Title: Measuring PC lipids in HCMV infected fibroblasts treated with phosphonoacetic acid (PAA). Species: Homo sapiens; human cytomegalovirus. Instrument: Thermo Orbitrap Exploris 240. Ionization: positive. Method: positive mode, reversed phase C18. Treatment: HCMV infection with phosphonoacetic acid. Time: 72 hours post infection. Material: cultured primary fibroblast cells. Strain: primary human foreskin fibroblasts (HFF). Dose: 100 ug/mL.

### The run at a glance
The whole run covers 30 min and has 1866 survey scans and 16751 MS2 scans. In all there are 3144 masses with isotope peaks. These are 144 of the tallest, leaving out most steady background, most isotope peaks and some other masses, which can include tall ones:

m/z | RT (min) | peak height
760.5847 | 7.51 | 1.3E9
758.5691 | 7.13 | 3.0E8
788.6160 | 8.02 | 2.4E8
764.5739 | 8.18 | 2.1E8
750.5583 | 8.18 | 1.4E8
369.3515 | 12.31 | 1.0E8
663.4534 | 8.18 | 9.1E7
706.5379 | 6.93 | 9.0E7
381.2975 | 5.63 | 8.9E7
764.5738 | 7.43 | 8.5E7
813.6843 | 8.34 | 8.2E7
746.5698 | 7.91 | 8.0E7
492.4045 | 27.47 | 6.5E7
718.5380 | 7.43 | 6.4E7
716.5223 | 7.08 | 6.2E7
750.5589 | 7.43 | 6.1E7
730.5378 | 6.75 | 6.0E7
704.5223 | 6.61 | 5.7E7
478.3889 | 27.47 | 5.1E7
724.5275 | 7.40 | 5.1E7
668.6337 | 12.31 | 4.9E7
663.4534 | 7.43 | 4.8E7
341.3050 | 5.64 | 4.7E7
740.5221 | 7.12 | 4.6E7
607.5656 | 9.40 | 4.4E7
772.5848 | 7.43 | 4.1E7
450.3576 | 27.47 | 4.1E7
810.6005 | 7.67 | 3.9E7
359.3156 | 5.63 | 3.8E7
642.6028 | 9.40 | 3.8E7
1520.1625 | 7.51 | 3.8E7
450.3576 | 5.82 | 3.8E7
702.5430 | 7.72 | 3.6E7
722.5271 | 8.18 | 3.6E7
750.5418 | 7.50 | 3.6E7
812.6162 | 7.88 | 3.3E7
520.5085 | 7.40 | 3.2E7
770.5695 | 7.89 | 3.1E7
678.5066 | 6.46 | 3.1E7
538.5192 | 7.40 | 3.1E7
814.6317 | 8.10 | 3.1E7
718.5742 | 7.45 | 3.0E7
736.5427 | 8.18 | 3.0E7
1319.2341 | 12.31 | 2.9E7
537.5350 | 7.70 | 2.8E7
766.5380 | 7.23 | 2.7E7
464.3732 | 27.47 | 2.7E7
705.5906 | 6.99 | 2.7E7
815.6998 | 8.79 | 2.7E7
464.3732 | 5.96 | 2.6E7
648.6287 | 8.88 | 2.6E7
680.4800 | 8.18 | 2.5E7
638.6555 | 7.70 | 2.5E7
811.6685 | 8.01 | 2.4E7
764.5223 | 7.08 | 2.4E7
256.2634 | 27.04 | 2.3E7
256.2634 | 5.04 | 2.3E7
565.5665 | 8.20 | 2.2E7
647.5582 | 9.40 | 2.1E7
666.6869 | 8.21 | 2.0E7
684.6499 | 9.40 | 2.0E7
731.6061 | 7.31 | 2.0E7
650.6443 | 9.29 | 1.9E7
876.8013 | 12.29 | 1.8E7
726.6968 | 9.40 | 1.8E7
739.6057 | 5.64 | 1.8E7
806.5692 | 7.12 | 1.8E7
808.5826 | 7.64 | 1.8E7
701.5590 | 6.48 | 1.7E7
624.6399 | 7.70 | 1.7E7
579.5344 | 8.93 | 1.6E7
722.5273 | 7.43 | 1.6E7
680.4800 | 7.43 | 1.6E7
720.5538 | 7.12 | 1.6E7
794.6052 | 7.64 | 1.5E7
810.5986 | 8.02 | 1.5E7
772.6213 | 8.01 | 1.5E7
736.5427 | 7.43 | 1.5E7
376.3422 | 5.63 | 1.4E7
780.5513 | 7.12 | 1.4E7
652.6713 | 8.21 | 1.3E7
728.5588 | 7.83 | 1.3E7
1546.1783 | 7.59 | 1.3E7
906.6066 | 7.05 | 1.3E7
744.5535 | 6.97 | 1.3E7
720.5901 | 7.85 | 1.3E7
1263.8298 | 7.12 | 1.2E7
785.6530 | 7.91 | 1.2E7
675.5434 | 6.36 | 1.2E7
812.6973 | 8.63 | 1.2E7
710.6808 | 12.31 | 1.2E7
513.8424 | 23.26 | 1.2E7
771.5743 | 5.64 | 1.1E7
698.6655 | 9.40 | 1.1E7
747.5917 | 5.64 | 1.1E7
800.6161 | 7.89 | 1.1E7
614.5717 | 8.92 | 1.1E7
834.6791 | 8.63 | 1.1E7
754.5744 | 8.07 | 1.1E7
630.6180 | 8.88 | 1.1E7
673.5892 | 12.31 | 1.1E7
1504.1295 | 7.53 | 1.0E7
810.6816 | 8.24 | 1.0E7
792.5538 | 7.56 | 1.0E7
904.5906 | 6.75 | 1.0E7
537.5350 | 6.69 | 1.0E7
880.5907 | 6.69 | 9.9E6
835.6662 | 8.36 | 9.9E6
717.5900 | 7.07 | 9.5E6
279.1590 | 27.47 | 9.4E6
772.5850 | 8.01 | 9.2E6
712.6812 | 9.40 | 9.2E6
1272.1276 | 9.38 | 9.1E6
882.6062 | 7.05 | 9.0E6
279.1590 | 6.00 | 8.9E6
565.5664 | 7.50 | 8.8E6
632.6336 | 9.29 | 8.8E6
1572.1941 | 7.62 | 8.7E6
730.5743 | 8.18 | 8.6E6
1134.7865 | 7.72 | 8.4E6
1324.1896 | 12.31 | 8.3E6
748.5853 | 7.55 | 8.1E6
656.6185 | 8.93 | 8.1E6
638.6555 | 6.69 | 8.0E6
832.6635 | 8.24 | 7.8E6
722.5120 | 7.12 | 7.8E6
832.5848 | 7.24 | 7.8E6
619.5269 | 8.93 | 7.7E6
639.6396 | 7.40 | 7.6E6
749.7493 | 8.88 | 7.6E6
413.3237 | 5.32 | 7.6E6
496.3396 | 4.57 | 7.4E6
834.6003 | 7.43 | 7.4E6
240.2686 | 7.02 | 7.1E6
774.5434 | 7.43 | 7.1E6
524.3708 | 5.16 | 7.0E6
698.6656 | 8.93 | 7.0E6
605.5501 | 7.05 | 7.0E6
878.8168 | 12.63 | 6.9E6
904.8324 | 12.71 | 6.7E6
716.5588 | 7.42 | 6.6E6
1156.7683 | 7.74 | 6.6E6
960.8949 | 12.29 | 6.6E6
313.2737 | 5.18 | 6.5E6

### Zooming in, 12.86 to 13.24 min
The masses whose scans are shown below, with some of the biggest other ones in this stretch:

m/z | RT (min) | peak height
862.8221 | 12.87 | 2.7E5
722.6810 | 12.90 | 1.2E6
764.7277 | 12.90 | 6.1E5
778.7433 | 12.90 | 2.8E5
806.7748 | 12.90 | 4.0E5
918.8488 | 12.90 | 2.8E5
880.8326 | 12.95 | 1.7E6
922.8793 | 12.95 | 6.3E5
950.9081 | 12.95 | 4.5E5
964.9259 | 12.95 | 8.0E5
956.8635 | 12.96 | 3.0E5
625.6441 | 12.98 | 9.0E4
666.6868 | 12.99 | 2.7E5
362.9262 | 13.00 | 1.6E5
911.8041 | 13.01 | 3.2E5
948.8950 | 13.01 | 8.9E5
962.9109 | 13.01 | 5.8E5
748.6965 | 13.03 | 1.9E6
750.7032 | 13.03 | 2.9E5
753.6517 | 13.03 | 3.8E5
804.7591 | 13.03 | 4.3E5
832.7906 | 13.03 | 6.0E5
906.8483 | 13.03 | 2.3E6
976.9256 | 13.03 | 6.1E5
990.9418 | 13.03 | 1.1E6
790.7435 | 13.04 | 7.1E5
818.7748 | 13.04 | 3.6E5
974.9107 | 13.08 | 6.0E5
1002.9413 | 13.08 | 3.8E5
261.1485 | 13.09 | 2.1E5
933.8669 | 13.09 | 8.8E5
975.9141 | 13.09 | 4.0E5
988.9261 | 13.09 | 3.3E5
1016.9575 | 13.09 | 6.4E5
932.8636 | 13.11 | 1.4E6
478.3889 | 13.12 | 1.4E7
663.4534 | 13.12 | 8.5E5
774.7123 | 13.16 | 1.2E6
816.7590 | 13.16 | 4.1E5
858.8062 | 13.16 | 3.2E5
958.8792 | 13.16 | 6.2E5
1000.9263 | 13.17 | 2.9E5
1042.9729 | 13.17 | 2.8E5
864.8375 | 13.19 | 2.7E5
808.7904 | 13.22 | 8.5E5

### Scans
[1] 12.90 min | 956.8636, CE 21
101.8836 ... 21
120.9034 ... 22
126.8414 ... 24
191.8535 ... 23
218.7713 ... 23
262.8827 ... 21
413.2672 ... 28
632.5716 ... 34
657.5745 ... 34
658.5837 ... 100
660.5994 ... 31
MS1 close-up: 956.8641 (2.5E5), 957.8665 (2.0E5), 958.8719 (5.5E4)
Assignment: Best ion formula, uncertain: C61H114NO6+.

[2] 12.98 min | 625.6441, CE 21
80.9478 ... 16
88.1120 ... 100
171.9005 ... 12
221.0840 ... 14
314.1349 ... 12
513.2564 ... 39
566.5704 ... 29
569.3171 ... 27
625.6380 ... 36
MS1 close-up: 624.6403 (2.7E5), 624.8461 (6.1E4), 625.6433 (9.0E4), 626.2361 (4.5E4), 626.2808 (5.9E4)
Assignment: Unassigned. The spectrum may be mixed.

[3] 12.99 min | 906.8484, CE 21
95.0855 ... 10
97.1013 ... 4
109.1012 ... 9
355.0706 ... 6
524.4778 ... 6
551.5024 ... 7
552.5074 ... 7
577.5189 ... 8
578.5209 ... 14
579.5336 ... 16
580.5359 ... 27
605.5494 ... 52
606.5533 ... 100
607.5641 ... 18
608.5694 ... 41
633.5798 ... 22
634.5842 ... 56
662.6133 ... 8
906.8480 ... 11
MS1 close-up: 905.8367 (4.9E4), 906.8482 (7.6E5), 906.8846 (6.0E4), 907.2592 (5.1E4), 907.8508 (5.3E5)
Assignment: Level 3: TG 54:1 | C57H108O6 | [M+NH4]+.
Fragment ions:
95.0855: C7H11+
97.1013: C7H13+
109.1012: C8H13+
551.5024: C35H67O4+
577.5189: C37H69O4+
579.5336: C37H71O4+
605.5494: C39H73O4+
607.5641: C39H75O4+
633.5798: C41H77O4+
906.8480: C57H112NO6+ (precursor)

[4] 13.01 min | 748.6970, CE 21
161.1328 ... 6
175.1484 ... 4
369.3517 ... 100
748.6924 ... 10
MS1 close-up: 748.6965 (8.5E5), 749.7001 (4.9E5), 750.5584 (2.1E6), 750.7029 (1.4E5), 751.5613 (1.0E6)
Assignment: Lipid: CE 24:3 (C51H86O2, [M+NH4]+).
Fragment ions:
161.1328: C12H17+
175.1484: C13H19+
369.3517: C27H45+
748.6924: C51H90NO2+ (precursor)

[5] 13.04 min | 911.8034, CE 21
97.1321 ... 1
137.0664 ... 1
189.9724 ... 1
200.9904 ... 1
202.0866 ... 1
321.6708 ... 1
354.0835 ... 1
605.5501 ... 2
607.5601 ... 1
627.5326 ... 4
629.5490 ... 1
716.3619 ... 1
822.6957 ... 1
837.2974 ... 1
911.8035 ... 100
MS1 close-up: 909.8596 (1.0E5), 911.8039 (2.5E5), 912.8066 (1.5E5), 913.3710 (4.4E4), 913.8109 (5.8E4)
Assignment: Elutes with scan 3, and the two masses fit one molecule, C57H108O6, as [M+NH4]+ there and [M+Na]+ here. That would make the ion C57H108NaO6+.

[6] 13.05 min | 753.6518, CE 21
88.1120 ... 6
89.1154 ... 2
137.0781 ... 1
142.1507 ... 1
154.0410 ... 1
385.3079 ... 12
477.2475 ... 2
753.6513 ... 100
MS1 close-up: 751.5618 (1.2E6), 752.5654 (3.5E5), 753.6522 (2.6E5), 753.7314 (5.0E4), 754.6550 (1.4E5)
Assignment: Appears at about the same time as scan 4, and together they fit one molecule, C51H86O2, as [M+NH4]+ there and [M+Na]+ here. Tentatively the lipid CE 24:3 (C51H86O2, [M+Na]+). Estimated probability 0.68.
Fragment ions:
154.0410: C11H6O+•
385.3079: C24H42NaO2+
753.6513: C51H86NaO2+ (precursor)

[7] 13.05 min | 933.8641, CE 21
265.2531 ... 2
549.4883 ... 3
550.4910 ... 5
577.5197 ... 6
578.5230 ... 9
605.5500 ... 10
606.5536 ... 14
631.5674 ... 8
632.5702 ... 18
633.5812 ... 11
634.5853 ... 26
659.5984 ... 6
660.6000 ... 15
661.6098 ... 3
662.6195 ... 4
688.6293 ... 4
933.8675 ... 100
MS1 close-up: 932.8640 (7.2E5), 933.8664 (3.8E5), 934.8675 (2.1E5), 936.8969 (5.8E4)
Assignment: Best ion formula, uncertain: C59H114NO6+. The selected precursor is its M+1 isotope peak.

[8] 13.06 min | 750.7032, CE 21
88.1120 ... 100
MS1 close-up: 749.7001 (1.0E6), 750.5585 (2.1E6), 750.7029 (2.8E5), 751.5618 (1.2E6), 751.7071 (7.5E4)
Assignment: Best ion formula, uncertain: C51H90NO2+. The selected precursor is its M+2 isotope peak. Estimated probability 0.78. The spectrum may be mixed.

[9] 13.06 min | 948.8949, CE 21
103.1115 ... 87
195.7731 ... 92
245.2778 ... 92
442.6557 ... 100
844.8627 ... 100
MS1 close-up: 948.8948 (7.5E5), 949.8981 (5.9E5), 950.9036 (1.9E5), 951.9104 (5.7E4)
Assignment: Best ion formula, uncertain: C60H118NO6+. Some main peaks are unassigned, so the spectrum may be mixed.

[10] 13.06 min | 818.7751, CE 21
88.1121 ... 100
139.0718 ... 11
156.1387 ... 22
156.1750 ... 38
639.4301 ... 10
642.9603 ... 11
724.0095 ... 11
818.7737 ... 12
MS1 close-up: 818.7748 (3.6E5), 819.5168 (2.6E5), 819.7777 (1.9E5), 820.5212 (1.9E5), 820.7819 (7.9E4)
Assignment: Unassigned.

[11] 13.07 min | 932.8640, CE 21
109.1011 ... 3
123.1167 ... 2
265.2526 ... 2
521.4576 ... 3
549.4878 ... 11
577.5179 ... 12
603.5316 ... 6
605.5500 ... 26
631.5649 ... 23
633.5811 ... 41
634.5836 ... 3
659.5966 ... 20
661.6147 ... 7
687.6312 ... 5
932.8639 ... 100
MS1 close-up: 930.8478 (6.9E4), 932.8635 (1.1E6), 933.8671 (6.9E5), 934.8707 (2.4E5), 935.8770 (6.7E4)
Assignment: triacylglycerol; TG 56:2; C59H110O6; [M+NH4]+.
Fragment ions:
109.1011: C8H13+
123.1167: C9H15+
265.2526: C18H33O+
521.4576: C33H61O4+
549.4878: C35H65O4+
577.5179: C37H69O4+
605.5500: C39H73O4+
631.5649: C41H75O4+
633.5811: C41H77O4+
659.5966: C43H79O4+
661.6147: C43H81O4+
932.8639: C59H114NO6+ (precursor)

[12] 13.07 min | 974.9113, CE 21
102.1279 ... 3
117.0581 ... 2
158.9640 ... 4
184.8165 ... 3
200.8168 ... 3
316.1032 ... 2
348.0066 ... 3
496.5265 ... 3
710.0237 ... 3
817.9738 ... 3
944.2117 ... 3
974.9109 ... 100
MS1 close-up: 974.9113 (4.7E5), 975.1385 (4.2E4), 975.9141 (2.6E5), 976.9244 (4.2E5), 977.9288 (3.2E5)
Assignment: Best ion formula, uncertain: C62H120NO6+. This scan alone may not settle the call.

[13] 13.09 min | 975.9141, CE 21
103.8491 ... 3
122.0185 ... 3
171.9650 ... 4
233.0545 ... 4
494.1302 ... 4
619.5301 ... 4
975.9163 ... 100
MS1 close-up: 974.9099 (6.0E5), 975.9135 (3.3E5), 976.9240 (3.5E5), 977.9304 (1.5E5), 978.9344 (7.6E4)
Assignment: Best ion formula, uncertain: C62H120NO6+. The selected precursor is its M+1 isotope peak.

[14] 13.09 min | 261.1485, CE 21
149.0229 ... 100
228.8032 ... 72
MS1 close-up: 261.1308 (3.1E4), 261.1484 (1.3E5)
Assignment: Composition C16H21O3+; not identified further. Another ion of the same compound would help confirm this. Estimated probability 0.97.
Fragment ions:
149.0229: C8H5O3+

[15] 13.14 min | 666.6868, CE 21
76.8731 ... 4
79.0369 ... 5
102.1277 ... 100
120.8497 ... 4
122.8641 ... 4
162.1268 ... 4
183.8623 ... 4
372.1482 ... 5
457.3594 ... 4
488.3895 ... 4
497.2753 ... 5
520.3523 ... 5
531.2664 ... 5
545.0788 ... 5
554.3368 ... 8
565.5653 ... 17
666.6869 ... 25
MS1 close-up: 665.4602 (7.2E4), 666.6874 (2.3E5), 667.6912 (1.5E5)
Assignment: Formula candidates: C42H88N3O2+, score 0.09.

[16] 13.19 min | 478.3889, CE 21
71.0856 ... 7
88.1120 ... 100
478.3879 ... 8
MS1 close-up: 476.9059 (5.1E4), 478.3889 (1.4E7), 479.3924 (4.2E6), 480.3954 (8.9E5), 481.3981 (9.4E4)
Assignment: Best ion formula, uncertain: C29H52NO4+. Estimated probability 0.74.
Fragment ions:
71.0856: C5H11+
88.1120: C5H14N+
478.3879: C29H52NO4+ (precursor)

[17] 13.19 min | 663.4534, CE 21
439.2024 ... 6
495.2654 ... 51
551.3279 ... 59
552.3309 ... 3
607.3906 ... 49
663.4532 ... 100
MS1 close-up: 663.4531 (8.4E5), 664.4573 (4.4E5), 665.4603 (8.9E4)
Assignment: [M+H]+ of C42H63O4P, probably Tris(2,4-di-tert-butylphenyl)phosphate, CC(C)(C)c1ccc(OP(=O)(Oc2ccc(C(C)(C)C)cc2C(C)(C)C)Oc2ccc(C(C)(C)C)cc2C(C)(C)C)c(C(C)(C)C)c1. Estimated probability 0.81. Class: Organic phosphoric acids and derivatives.
Candidates for C42H63O4P [M+H]+, with the chance of each:
81% Tris(2,4-di-tert-butylphenyl)phosphate, CC(C)(C)c1ccc(OP(=O)(Oc2ccc(C(C)(C)C)cc2C(C)(C)C)Oc2ccc(C(C)(C)C)cc2C(C)(C)C)c(C(C)(C)C)c1
19% none of these
Fragment ions:
439.2024: C26H32O4P+
495.2654: C30H40O4P+
551.3279: C34H48O4P+
607.3906: C38H56O4P+ loss of C4H8
663.4532: C42H64O4P+ (precursor)

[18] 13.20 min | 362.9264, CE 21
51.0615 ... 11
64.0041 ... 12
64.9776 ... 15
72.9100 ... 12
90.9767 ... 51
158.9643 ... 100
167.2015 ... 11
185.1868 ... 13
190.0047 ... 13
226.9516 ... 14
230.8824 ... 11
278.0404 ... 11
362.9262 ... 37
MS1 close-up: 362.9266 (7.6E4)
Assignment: Likely salt cluster ion. Estimated probability 0.96.

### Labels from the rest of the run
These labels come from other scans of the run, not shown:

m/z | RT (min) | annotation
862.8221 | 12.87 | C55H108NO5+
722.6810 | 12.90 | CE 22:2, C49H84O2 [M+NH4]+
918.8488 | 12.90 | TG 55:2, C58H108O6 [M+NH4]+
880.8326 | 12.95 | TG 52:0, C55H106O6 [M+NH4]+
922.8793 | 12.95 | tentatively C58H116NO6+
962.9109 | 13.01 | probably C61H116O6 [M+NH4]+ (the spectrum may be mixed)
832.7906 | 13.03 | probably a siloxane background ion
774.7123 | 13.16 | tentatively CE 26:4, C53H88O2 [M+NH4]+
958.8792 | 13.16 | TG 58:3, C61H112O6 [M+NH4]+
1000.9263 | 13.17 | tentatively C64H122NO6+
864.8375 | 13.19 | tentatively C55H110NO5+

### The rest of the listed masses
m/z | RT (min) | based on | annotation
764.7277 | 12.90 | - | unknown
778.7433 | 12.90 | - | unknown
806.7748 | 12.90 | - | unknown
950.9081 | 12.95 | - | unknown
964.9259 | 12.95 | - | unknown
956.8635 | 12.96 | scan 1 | tentatively C61H114NO6+
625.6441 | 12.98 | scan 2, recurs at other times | unknown (perhaps background, or a peak's tail)
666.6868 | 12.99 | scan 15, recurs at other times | unknown (perhaps background, or a peak's tail)
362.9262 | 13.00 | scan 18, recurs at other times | probably a salt cluster ion (perhaps background, or a peak's tail)
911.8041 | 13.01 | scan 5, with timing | probably [M+Na]+ of the molecule that gives 906.8483 (TG 54:1)
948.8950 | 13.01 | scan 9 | tentatively C60H118NO6+ (the spectrum may be mixed)
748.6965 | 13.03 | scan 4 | CE 24:3, C51H86O2 [M+NH4]+
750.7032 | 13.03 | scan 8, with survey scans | probably an isotope peak of 748.6965
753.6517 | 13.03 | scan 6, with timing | probably [M+Na]+ of the molecule that gives 748.6965 (CE 24:3)
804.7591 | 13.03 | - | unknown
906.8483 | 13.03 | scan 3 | TG 54:1, C57H108O6 [M+NH4]+
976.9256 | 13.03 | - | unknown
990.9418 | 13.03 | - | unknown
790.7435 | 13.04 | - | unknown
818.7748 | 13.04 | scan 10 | unknown
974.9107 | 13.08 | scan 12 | tentatively C62H120NO6+
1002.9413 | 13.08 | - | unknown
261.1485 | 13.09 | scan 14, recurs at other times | probably C16H21O3+ (perhaps background, or a peak's tail)
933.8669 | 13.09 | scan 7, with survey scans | probably an isotope peak of 932.8636
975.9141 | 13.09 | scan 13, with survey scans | probably an isotope peak of 974.9107
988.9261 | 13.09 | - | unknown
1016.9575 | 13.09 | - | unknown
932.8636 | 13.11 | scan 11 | TG 56:2, C59H110O6 [M+NH4]+
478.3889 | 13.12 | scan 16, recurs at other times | tentatively C29H52NO4+ (perhaps background, or a peak's tail)
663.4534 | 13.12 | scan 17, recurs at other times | likely Tris(2,4-di-tert-butylphenyl)phosphate, C42H63O4P [M+H]+, usually a lab contaminant (perhaps background, or a peak's tail)
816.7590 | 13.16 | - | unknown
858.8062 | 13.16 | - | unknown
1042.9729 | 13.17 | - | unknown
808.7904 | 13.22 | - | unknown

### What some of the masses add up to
- At 13.03 min, 2 masses probably come from one molecule, TG 54:1 (C57H108O6): 906.8483 [M+NH4]+ and 911.8041 [M+Na]+.
- At 13.03 min, 2 masses probably come from one molecule, CE 24:3 (C51H86O2): 748.6965 [M+NH4]+ and 753.6517 [M+Na]+.